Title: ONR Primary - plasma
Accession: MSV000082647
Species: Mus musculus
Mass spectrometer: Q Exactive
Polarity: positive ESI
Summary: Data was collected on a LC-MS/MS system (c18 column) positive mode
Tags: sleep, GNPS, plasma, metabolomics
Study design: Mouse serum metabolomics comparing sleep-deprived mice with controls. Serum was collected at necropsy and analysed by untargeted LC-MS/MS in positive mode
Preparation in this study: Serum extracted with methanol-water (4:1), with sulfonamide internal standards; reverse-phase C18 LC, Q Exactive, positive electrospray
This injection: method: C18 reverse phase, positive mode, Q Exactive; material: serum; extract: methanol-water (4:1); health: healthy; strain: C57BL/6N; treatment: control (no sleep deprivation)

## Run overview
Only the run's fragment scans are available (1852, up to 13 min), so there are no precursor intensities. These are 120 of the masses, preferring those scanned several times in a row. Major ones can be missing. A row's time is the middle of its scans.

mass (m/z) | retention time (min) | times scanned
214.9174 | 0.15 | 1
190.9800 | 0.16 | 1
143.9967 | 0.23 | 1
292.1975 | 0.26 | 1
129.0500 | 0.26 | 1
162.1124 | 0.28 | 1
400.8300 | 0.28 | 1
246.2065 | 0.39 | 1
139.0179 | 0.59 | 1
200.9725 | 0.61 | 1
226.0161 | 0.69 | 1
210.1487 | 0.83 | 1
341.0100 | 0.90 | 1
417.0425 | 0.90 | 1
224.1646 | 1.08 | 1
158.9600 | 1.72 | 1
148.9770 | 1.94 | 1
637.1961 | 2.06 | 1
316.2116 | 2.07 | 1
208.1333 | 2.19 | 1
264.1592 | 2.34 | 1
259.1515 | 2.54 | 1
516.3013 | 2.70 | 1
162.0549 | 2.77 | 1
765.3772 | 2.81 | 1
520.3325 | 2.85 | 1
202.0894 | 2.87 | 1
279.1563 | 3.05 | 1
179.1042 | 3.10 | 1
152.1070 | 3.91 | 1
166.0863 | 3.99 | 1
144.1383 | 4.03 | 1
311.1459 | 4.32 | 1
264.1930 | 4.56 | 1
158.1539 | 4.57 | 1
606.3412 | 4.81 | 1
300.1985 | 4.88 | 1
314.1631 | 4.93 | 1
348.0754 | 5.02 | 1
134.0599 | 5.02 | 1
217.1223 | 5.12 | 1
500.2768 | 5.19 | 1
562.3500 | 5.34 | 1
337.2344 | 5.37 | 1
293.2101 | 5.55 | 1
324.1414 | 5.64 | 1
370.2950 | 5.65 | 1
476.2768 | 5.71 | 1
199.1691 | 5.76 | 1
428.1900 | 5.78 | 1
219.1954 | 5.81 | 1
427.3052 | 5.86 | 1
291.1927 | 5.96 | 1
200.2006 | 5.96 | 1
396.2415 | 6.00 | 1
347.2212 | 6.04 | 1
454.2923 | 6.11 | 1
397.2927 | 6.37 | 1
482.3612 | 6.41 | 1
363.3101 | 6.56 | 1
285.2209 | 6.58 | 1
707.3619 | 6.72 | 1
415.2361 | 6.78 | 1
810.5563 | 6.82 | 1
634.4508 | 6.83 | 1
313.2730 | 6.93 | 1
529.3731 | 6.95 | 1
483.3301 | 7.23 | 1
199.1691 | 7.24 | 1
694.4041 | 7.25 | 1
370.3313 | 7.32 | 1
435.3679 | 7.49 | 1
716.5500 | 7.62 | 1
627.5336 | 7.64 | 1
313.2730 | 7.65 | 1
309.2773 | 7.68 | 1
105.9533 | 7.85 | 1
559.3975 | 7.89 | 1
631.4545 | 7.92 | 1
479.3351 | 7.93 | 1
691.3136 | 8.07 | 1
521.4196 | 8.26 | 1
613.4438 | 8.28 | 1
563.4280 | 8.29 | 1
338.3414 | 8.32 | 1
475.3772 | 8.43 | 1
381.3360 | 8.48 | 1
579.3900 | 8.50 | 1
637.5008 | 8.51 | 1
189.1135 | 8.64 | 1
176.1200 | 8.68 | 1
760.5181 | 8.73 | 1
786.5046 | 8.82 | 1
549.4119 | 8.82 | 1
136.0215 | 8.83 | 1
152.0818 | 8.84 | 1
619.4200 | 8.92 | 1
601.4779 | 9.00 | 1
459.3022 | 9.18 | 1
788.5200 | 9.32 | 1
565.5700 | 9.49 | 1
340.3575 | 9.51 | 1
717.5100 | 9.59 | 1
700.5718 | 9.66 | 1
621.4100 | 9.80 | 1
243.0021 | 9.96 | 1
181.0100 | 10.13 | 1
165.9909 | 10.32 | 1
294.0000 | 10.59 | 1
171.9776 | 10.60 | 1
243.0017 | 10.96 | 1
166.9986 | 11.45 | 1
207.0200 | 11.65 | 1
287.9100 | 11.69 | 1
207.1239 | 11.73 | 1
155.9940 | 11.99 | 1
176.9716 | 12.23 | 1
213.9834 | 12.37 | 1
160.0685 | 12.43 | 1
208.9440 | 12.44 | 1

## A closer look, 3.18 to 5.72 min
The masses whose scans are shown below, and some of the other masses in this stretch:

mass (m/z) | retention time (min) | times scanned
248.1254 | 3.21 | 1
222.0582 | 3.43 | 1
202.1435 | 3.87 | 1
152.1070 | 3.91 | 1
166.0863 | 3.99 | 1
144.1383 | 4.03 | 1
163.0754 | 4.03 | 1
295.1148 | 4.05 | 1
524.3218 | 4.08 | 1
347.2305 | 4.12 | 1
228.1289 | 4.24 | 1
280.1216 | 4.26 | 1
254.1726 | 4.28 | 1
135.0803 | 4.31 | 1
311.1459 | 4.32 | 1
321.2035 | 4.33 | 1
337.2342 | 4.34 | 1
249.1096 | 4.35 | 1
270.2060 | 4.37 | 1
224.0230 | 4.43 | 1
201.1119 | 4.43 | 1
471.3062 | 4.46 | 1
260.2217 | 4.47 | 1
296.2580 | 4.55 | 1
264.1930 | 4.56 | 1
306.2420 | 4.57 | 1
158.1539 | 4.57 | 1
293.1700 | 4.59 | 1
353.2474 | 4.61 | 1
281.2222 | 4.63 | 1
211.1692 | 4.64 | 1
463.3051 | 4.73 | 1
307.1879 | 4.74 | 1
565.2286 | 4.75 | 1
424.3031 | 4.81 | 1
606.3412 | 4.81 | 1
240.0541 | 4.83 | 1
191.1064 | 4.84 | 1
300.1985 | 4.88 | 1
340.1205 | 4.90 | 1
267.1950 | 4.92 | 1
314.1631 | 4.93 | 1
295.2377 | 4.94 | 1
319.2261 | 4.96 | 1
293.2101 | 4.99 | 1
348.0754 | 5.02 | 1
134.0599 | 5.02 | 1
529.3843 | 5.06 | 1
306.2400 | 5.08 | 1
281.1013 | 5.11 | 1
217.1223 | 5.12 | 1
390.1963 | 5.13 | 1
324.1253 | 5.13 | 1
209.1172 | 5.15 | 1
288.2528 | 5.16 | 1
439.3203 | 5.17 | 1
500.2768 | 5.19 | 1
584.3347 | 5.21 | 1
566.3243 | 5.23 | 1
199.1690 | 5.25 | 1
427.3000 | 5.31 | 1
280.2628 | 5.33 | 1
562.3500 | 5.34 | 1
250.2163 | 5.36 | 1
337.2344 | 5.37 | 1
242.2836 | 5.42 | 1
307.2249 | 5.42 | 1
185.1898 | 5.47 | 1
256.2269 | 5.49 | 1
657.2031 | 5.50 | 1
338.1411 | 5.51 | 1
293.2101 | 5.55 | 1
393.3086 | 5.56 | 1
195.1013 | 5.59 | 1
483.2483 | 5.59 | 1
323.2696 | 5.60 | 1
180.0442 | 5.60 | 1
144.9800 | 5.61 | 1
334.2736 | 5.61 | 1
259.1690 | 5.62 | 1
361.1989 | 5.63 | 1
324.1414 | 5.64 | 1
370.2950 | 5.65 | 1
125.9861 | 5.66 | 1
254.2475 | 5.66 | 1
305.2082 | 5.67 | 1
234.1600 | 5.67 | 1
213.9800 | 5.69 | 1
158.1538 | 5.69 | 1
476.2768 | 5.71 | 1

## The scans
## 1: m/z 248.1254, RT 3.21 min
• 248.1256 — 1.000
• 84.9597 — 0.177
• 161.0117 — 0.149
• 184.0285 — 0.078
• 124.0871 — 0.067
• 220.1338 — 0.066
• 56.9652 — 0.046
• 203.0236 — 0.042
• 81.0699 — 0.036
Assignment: The ion is C12H19NNaO3+. This ion alone may not settle the call.

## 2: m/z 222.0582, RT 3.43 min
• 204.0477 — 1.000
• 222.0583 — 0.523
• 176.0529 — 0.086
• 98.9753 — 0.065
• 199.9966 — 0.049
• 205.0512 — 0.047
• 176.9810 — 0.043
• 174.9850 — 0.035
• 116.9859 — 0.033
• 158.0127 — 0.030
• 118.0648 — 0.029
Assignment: The ion is C11H12NO2S+. Confidence 0.97.
Ranked candidates for C11H11NO2S [M+H]+: 4-(1,3-benzothiazol-2-yl)butanoic acid, O=C(O)CCCc1nc2ccccc2s1 (0.25); none of these (0.75)
Peak formulas, by exact mass: m/z 176.0529 C10H10NS+ loss of CH2O2; m/z 204.0477 C11H10NOS+ loss of H2O; m/z 222.0583 C11H12NO2S+ precursor

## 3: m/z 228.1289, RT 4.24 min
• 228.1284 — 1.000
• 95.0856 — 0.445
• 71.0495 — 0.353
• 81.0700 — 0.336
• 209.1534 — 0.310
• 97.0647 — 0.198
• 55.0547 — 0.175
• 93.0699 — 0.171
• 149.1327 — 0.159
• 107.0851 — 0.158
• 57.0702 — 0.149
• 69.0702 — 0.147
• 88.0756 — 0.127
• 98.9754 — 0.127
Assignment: Low-mass fragments fit 149.1327 C11H17+.

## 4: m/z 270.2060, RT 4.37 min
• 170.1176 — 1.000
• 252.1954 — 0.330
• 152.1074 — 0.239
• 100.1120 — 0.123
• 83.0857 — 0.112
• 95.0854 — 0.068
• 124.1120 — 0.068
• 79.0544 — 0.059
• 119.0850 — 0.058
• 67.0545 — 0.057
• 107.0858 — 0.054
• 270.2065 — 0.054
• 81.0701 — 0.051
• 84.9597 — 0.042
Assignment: Ion C15H28NO3+, likely [M+H]+ of C15H27NO3; structure open. Confidence 0.95.
Peak formulas, by exact mass: m/z 67.0545 C5H7+; m/z 79.0544 C6H7+ loss of C9H21NO3; m/z 81.0701 C6H9+ loss of C9H19NO3; m/z 83.0857 C6H11+ loss of C9H17NO3; m/z 95.0854 C7H11+ loss of C8H17NO3; m/z 100.1120 C6H14N+ loss of C9H14O3; m/z 107.0858 C8H11+ loss of C7H17NO3; m/z 119.0850 C9H11+; m/z 124.1120 C8H14N+ loss of C7H14O3; m/z 152.1074 C9H14NO+ loss of C6H14O2; m/z 170.1176 C9H16NO2+ loss of C6H12O; m/z 252.1954 C15H26NO2+ loss of H2O; m/z 270.2065 C15H28NO3+ precursor

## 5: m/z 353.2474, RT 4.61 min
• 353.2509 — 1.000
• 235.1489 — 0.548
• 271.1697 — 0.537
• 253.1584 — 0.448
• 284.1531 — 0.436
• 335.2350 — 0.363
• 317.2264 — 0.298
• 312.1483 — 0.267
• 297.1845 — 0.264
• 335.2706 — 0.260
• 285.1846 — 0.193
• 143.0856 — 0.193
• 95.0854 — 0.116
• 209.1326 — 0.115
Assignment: Ranked ion formulas (unconfirmed): C24H33O2+, score 0.90. Assuming C24H33O2+: fragment formulas: 317.2264 C24H29+, 297.1845 C20H25O2+, 285.1846 C19H25O2+, 271.1697 C18H23O2+, 253.1584 C18H21O+, 235.1489 C18H19+, 209.1326 C16H17+, 143.0856 C11H11+, 95.0854 C7H11+. Losses from the precursor: 2 H2O to 317.2264, C4H8 to 297.1845, C5H8 to 285.1846.

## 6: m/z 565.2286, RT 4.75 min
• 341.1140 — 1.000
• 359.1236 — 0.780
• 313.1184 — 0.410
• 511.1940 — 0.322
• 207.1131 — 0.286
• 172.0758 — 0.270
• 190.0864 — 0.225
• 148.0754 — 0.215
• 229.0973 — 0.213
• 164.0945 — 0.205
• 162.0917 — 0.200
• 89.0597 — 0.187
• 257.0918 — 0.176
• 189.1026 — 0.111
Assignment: Ion C32H32F3N2O4+; neutral C32H31F3N2O4, RDBE 17; structure open.
Peak formulas, by exact mass: m/z 148.0754 C9H10NO+; m/z 257.0918 C14H13N2O3+; m/z 313.1184 C17H17N2O4+; m/z 359.1236 C24H17F2O+; m/z 511.1940 C32H27F2NO3+•

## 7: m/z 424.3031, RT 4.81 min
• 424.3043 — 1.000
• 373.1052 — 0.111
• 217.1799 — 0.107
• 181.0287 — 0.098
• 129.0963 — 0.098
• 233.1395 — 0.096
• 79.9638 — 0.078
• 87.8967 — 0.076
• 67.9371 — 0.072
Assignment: The ion is C22H43NNaO5+. This ion alone may not settle the call.

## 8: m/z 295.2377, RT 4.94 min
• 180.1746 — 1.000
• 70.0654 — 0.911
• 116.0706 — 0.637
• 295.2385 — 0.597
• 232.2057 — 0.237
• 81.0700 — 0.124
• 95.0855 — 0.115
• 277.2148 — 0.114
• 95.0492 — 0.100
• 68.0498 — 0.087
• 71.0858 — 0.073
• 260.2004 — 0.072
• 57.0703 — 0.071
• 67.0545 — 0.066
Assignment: Ion formula probably C17H31N2O2+. This ion alone may not settle the call. Confidence 0.62.
Peak formulas, by exact mass: m/z 57.0703 C4H9+; m/z 67.0545 C5H7+; m/z 68.0498 C4H6N+; m/z 70.0654 C4H8N+; m/z 71.0858 C5H11+; m/z 81.0700 C6H9+; m/z 95.0492 C6H7O+; m/z 95.0855 C7H11+; m/z 116.0706 C5H10NO2+ loss of C12H21N; m/z 180.1746 C12H22N+ loss of C5H9NO2; m/z 232.2057 C16H26N+ loss of CH5NO2; m/z 260.2004 C17H26NO+ loss of H2O + NH3; m/z 295.2385 C17H31N2O2+ precursor

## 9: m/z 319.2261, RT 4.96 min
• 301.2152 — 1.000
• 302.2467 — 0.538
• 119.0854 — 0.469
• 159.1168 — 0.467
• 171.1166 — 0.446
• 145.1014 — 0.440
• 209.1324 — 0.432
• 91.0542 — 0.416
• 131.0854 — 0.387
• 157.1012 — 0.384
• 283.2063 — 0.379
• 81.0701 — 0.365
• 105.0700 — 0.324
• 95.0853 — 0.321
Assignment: The ion is C20H31O3+. Confidence 0.99.
Peak formulas, by exact mass: m/z 81.0701 C6H9+; m/z 91.0542 C7H7+; m/z 95.0853 C7H11+; m/z 105.0700 C8H9+; m/z 119.0854 C9H11+; m/z 131.0854 C10H11+ loss of C10H20O3; m/z 145.1014 C11H13+ loss of C9H18O3; m/z 157.1012 C12H13+ loss of C8H18O3; m/z 159.1168 C12H15+ loss of C8H16O3; m/z 171.1166 C13H15+ loss of C7H16O3; m/z 283.2063 C20H27O+ loss of 2 H2O; m/z 301.2152 C20H29O2+ loss of H2O

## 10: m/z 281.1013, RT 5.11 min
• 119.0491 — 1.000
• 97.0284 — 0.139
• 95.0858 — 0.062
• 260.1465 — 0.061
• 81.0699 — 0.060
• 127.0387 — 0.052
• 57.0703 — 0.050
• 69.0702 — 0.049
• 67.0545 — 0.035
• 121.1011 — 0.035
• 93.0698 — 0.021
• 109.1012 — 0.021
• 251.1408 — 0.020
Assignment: The ion is C14H17O6+. Confidence 0.96.
Peak formulas, by exact mass: m/z 57.0703 C4H9+; m/z 69.0702 C5H9+; m/z 81.0699 C6H9+; m/z 95.0858 C7H11+ loss of C7H6O6; m/z 97.0284 C5H5O2+ loss of C9H12O4; m/z 119.0491 C8H7O+ loss of C6H10O5; m/z 127.0387 C6H7O3+ loss of C8H10O3

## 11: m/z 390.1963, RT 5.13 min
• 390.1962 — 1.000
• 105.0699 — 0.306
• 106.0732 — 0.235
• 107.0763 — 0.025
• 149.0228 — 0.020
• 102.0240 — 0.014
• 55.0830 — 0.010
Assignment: Low-mass fragments fit 149.0228 C8H5O3+, 105.0699 C8H9+.

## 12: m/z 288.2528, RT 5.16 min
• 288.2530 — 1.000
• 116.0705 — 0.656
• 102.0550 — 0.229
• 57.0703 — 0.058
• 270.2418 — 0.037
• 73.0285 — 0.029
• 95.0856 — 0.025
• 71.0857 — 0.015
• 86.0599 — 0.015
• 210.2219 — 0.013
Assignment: The ion is C16H34NO3+. Confidence 0.99.
Peak formulas, by exact mass: m/z 57.0703 C4H9+; m/z 73.0285 C3H5O2+; m/z 102.0550 C4H8NO2+ loss of C12H26O; m/z 116.0705 C5H10NO2+ loss of C11H24O; m/z 270.2418 C16H32NO2+ loss of H2O; m/z 288.2530 C16H34NO3+ precursor

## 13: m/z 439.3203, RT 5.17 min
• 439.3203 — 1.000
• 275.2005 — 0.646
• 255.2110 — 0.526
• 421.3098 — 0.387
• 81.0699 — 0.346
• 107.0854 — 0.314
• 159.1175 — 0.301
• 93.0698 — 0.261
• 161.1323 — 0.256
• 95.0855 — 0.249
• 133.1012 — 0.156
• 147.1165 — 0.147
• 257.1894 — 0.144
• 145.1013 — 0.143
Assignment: The ion is C29H43O3+. Confidence 0.97. Likely class: Steroids and steroid derivatives.
Peak formulas, by exact mass: m/z 81.0699 C6H9+; m/z 93.0698 C7H9+; m/z 95.0855 C7H11+; m/z 107.0854 C8H11+; m/z 133.1012 C10H13+; m/z 145.1013 C11H13+; m/z 147.1165 C11H15+; m/z 159.1175 C12H15+; m/z 161.1323 C12H17+; m/z 255.2110 C19H27+ loss of C10H16O3; m/z 257.1894 C18H25O+ loss of C11H18O2; m/z 275.2005 C18H27O2+ loss of C11H16O; m/z 421.3098 C29H41O2+ loss of H2O; m/z 439.3203 C29H43O3+ precursor

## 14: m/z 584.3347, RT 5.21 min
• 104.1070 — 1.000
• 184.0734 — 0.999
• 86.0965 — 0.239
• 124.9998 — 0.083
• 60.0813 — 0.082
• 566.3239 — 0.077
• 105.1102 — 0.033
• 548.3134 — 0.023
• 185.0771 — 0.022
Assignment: Tentatively the lipid LPC 22:6;O (C30H50NO8P, [M+H]+). Confidence 0.59.
Peak formulas, by exact mass: m/z 60.0813 C3H10N+; m/z 86.0965 C5H12N+; m/z 104.1070 C5H14NO+; m/z 124.9998 C2H6O4P+; m/z 184.0734 C5H15NO4P+; m/z 566.3239 C30H49NO7P+ loss of H2O

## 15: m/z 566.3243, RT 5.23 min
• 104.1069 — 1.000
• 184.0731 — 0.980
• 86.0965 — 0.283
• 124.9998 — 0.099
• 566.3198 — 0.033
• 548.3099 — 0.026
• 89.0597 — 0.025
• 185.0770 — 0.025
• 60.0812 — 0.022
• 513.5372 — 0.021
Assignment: Appears at about the same time as scan 14, and together they fit one molecule, C30H50NO8P, as [M+H]+ there and [M+H-H2O]+ here. The ion is then C30H49NO7P+.
Peak formulas, by exact mass: m/z 86.0965 C5H12N+; m/z 104.1069 C5H14NO+; m/z 124.9998 C2H6O4P+; m/z 184.0731 C5H15NO4P+; m/z 566.3198 C30H49NO7P+ precursor

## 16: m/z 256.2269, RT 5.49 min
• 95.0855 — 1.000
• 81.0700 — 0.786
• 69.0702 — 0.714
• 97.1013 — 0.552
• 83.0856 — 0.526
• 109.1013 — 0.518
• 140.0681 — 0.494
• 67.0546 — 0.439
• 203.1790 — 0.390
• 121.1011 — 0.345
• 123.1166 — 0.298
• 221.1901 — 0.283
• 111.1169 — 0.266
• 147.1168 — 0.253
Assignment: The ion is C15H30NO2+. Confidence 1.00.
Peak formulas, by exact mass: m/z 67.0546 C5H7+ loss of C10H23NO2; m/z 69.0702 C5H9+ loss of C10H21NO2; m/z 81.0700 C6H9+ loss of C9H21NO2; m/z 83.0856 C6H11+ loss of C9H19NO2; m/z 95.0855 C7H11+ loss of C8H19NO2; m/z 97.1013 C7H13+ loss of C8H17NO2; m/z 109.1013 C8H13+ loss of C7H17NO2; m/z 111.1169 C8H15+ loss of C7H15NO2; m/z 121.1011 C9H13+; m/z 123.1166 C9H15+ loss of C6H15NO2; m/z 203.1790 C15H23+ loss of 2 H2O + NH3; m/z 221.1901 C15H25O+ loss of H2O + NH3

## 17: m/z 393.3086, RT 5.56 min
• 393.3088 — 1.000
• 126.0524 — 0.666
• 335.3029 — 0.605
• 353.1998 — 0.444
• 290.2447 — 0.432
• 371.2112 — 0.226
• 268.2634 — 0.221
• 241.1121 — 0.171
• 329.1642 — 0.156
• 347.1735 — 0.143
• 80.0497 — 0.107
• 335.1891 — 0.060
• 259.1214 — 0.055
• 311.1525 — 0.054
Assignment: [M+Na]+ of C21H42N2O3; a weak lead is Myristamidopropyl betaine, CCCCCCCCCCCCCC(=O)NCCC[N+](C)(C)CC(=O)[O-] or something close to it. Confidence 0.68. Likely class: Carboxylic acids and derivatives.
Peak formulas, by exact mass: m/z 80.0497 C5H6N+; m/z 126.0524 C4H9NNaO2+; m/z 268.2634 C17H34NO+ loss of C4H8NNaO2; m/z 290.2447 C17H33NNaO+ loss of C4H9NO2; m/z 335.3029 C19H40N2NaO+ loss of C2H2O2; m/z 393.3088 C21H42N2NaO3+ precursor

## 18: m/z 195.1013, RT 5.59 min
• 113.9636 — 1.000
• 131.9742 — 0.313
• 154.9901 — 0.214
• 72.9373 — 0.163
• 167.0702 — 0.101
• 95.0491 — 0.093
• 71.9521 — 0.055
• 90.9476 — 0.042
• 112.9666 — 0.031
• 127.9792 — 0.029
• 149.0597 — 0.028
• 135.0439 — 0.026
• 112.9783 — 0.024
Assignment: Ion C11H15O3+, likely [M+H]+ of C11H14O3; structure open. Much of the strong signal is not assigned to this ion.

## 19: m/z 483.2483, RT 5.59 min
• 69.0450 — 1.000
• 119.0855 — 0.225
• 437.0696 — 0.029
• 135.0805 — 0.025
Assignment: Ranked ion formulas (unconfirmed): C27H35N2O6+, score 0.63. Assuming C27H35N2O6+: assigned product ions: 119.0855 C9H11+, 69.0450 C3H5N2+.

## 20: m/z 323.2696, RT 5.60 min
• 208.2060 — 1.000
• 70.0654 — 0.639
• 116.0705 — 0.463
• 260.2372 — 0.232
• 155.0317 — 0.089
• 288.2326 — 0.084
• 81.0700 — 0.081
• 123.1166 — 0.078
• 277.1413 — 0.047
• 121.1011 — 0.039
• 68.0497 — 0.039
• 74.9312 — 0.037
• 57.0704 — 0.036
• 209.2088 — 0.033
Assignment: Ranked ion formulas (unconfirmed): C19H35N2O2+, score 0.35. Low-mass fragments fit 123.1166 C9H15+, 116.0705 C5H10NO2+, 81.0700 C6H9+, 70.0654 C4H8N+. Often a marker: 70.0654 (proline immonium); isomers are possible.

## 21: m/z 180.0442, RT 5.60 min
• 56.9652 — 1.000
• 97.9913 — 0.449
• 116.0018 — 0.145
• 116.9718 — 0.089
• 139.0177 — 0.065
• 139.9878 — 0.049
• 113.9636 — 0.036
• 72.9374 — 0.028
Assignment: Probably not a sample metabolite as such: calcium adduct ion, CaC6H10N3O+. Confidence 0.94.

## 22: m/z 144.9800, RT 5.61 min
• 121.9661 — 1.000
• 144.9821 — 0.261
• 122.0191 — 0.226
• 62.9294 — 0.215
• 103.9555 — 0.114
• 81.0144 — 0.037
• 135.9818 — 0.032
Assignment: Reads as inorganic or metal-containing ion. Confidence 0.80.

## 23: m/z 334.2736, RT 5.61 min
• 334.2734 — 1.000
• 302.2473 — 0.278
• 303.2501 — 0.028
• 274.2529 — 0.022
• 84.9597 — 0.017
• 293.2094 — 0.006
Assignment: Ion C21H36NO2+, likely [M+H]+ of C21H35NO2; structure open. Confidence 0.83.
Peak formulas, by exact mass: m/z 274.2529 C19H32N+ loss of C2H4O2; m/z 302.2473 C20H32NO+ loss of CH4O; m/z 334.2734 C21H36NO2+ precursor

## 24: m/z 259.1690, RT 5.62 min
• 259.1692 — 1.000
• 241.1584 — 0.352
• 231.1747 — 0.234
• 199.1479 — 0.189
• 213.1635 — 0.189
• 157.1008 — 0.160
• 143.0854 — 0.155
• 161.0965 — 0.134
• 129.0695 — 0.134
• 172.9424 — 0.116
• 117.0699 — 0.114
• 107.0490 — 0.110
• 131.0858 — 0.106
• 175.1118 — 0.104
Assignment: Losses from the precursor: H2O to 241.1584, CO to 231.1747, CH2O2 to 213.1635, C2H4O2 to 199.1479. Low-mass fragments fit 157.1008 C12H13+, 143.0854 C11H11+, 131.0858 C10H11+, 129.0695 C10H9+, 117.0699 C9H9+, 107.0490 C7H7O+.

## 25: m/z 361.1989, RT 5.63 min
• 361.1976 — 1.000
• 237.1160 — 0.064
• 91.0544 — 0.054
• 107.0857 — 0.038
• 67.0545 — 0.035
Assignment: Ion formula probably C19H30NaO5+. Confidence 0.51.
Ranked candidates for C19H30O5 [M+Na]+: Dodecyl gallate, CCCCCCCCCCCCOC(=O)c1cc(O)c(O)c(O)c1 (0.27); none of these (0.73)
Peak formulas, by exact mass: m/z 67.0545 C5H7+; m/z 91.0544 C7H7+; m/z 107.0857 C8H11+; m/z 361.1976 C19H30NaO5+ precursor

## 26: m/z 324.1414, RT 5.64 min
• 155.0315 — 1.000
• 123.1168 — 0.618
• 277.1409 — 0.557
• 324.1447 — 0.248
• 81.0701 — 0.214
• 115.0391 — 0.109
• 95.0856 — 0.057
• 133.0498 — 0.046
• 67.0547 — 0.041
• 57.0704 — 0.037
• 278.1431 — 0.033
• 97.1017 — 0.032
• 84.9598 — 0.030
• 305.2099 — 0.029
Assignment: Ion C14H23NNaO6+, likely [M+Na]+ of C14H23NO6; structure open. Confidence 0.96. Likely class: Fatty Acyls.
Peak formulas, by exact mass: m/z 67.0547 C5H7+; m/z 81.0701 C6H9+; m/z 95.0856 C7H11+; m/z 115.0391 C5H7O3+; m/z 123.1168 C9H15+; m/z 133.0498 C5H9O4+ loss of C9H14NNaO2; m/z 155.0315 C5H8NaO4+ loss of C9H15NO2; m/z 324.1447 C14H23NNaO6+ precursor

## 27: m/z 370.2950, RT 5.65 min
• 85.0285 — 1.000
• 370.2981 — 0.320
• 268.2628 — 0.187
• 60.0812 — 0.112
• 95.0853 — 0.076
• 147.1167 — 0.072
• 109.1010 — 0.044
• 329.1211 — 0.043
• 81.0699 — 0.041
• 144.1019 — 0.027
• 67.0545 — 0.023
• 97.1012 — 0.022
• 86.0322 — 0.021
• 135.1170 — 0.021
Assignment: Ion C21H40NO4+, likely [M]+ of C21H40NO4; structure open. Confidence 0.85. Likely class: Fatty Acyls.
Peak formulas, by exact mass: m/z 60.0812 C3H10N+; m/z 81.0699 C6H9+; m/z 85.0285 C4H5O2+; m/z 95.0853 C7H11+; m/z 109.1010 C8H13+; m/z 147.1167 C11H15+; m/z 268.2628 C17H34NO+ loss of C4H6O3; m/z 370.2981 C21H40NO4+ precursor

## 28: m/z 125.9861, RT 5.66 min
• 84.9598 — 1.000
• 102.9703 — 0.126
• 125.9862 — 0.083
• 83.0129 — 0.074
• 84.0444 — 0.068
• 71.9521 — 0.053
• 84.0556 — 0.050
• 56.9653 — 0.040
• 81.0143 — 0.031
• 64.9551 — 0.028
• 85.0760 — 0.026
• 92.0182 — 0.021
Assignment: Probably not a sample metabolite as such: calcium adduct ion, CaC3H4NO2+. Confidence 0.65.

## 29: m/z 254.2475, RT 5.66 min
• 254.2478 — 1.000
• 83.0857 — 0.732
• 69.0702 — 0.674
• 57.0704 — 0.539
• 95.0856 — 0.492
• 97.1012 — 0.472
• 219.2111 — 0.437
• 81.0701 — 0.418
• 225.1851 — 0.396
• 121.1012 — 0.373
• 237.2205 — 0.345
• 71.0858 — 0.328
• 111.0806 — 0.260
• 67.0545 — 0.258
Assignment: Level 3: related to the [M+H-H2O]+ ion of 16-hydroxypalmitic acid, O=C(O)CCCCCCCCCCCCCCCO, with +HN -O (-0.9840 Da). Ion formula C16H32NO+. Most simply O replaced by NH (such as acid to amide), position undetermined. The scaffold is a hypothesis.
Peak formulas, by exact mass: m/z 57.0704 C4H9+ loss of C12H23NO; m/z 67.0545 C5H7+ loss of C11H25NO; m/z 69.0702 C5H9+ loss of C11H23NO; m/z 71.0858 C5H11+ loss of C11H21NO; m/z 81.0701 C6H9+ loss of C10H23NO; m/z 83.0857 C6H11+ loss of C10H21NO; m/z 95.0856 C7H11+ loss of C9H21NO; m/z 97.1012 C7H13+ loss of C9H19NO; m/z 111.0806 C7H11O+ loss of C9H21N; m/z 121.1012 C9H13+; m/z 219.2111 C16H27+ loss of H2O + NH3; m/z 237.2205 C16H29O+ loss of NH3; m/z 254.2478 C16H32NO+ precursor

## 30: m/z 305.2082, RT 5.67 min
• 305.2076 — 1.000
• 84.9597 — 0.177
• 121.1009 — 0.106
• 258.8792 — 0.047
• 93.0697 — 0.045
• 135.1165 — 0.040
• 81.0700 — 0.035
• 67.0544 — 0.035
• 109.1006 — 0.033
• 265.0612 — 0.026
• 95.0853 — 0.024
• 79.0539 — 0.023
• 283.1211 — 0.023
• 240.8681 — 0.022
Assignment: The ion is C17H30NaO3+. This ion alone may not settle the call. Confidence 0.96.
Peak formulas, by exact mass: m/z 67.0544 C5H7+; m/z 79.0539 C6H7+; m/z 81.0700 C6H9+; m/z 93.0697 C7H9+; m/z 95.0853 C7H11+; m/z 109.1006 C8H13+ loss of C9H17NaO3; m/z 121.1009 C9H13+ loss of C8H17NaO3; m/z 135.1165 C10H15+ loss of C7H15NaO3; m/z 305.2076 C17H30NaO3+ precursor

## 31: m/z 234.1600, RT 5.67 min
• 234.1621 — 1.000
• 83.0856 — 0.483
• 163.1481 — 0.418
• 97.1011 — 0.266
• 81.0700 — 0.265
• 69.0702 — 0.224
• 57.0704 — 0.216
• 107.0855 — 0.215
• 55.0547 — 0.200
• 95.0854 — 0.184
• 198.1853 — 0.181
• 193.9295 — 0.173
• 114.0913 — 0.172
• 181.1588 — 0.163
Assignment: Ranked ion formulas (unconfirmed): C13H20N3O+, score 0.47. Low-mass fragments fit 163.1481 C12H19+, 114.0913 C6H12NO+, 107.0855 C8H11+, 97.1011 C7H13+, 95.0854 C7H11+, 83.0856 C6H11+, 81.0700 C6H9+, 69.0702 C5H9+, 57.0704 C4H9+, 55.0547 C4H7+.

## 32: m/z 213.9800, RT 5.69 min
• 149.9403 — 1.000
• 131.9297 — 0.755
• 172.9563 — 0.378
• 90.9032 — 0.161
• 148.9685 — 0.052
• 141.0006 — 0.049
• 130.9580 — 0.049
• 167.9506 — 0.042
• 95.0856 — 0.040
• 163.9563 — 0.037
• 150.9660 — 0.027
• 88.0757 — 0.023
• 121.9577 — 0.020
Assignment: Reads as inorganic or metal-containing ion. Confidence 0.80.

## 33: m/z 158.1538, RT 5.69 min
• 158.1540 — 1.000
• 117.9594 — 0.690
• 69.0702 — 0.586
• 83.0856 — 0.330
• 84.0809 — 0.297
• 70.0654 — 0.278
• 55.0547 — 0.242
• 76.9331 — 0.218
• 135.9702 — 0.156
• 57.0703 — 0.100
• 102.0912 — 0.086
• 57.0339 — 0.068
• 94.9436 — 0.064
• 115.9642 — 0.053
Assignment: Ion C9H20NO+, likely [M+H]+ of C9H19NO; structure open. Confidence 0.77.
Peak formulas, by exact mass: m/z 55.0547 C4H7+ loss of C5H13NO; m/z 57.0339 C3H5O+ loss of C6H15N; m/z 57.0703 C4H9+ loss of C5H11NO; m/z 69.0702 C5H9+ loss of C4H11NO; m/z 70.0654 C4H8N+ loss of C5H12O; m/z 83.0856 C6H11+ loss of C3H9NO; m/z 84.0809 C5H10N+ loss of C4H10O; m/z 102.0912 C5H12NO+ loss of C4H8; m/z 158.1540 C9H20NO+ precursor

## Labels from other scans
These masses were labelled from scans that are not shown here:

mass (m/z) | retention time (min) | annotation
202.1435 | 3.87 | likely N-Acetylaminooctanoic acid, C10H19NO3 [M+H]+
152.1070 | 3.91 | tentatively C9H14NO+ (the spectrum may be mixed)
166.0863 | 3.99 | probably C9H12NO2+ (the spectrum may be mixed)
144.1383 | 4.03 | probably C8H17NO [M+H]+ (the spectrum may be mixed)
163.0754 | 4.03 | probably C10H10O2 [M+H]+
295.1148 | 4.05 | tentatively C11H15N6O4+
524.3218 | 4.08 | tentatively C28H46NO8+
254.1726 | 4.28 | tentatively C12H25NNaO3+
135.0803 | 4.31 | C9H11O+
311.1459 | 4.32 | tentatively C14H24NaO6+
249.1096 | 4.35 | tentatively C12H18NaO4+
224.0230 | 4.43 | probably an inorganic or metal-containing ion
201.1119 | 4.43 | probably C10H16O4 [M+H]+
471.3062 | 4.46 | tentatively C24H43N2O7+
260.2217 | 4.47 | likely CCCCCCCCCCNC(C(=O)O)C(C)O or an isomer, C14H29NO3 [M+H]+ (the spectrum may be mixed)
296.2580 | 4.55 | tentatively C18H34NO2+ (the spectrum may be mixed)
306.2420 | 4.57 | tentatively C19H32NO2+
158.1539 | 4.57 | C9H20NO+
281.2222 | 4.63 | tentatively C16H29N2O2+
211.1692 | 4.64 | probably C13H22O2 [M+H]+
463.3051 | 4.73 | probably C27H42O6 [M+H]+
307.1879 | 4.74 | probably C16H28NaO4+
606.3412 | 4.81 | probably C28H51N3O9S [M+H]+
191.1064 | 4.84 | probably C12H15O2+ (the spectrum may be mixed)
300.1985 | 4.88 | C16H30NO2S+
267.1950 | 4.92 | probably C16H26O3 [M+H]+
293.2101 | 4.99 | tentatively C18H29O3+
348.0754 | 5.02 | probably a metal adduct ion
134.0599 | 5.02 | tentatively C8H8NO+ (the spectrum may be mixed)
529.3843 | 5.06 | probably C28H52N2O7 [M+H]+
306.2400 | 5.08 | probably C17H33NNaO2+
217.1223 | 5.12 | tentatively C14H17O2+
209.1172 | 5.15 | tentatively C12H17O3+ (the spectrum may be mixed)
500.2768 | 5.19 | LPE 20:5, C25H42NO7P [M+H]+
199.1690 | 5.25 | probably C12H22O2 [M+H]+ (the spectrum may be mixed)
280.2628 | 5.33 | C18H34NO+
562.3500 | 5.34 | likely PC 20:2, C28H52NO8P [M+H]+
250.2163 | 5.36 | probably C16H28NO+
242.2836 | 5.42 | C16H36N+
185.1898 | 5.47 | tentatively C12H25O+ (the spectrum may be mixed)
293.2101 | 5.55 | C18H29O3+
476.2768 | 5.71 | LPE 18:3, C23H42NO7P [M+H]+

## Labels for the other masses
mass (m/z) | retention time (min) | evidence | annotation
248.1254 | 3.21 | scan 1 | probably C12H19NNaO3+
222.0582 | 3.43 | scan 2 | C11H12NO2S+
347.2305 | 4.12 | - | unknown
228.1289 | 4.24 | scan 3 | unknown
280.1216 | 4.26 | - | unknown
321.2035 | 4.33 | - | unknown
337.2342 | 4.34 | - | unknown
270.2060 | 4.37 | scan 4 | probably C15H27NO3 [M+H]+
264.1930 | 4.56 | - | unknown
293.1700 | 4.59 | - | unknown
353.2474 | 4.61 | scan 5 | unknown
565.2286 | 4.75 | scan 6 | C32H32F3N2O4+
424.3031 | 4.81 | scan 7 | probably C22H43NNaO5+
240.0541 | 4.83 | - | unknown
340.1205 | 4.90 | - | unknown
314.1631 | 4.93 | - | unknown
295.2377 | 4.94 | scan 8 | tentatively C17H31N2O2+
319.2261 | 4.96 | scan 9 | C20H31O3+
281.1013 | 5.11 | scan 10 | C14H17O6+
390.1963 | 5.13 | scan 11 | unknown
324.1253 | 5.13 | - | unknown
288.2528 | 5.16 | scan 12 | C16H34NO3+
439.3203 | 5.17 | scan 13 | C29H43O3+
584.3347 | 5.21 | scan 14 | tentatively LPC 22:6;O, C30H50NO8P [M+H]+
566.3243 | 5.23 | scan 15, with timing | probably [M+H-H2O]+ of the molecule that gives 584.3347 (tentatively LPC 22:6;O)
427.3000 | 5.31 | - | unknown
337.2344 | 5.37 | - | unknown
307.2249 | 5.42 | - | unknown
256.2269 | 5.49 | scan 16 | C15H30NO2+
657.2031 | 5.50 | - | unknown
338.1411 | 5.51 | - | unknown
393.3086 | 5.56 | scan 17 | tentatively Myristamidopropyl betaine or an isomer, C21H42N2O3 [M+Na]+, usually a lab contaminant
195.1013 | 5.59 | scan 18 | probably C11H14O3 [M+H]+ (the spectrum may be mixed)
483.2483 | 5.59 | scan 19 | unknown
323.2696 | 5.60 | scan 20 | unknown
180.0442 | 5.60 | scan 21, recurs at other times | probably a calcium adduct ion (perhaps background, or a peak's tail)
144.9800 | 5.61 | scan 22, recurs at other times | probably an inorganic or metal-containing ion (perhaps background, or a peak's tail)
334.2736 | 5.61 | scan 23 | probably C21H35NO2 [M+H]+
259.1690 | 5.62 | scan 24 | unknown
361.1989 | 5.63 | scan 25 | tentatively C19H30NaO5+
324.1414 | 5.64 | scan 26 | probably C14H23NO6 [M+Na]+
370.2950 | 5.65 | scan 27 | probably C21H40NO4 [M]+
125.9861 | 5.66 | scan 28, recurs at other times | probably a calcium adduct ion (perhaps background, or a peak's tail)
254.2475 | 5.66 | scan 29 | C16H32NO+
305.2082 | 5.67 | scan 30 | probably C17H30NaO3+
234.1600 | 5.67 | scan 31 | unknown
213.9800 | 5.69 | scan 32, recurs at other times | probably an inorganic or metal-containing ion (perhaps background, or a peak's tail)
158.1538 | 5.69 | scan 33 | probably C9H19NO [M+H]+

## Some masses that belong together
- At 5.21 min, 2 masses probably come from one molecule, tentatively LPC 22:6;O (C30H50NO8P): 584.3347 [M+H]+ and 566.3243 [M+H-H2O]+.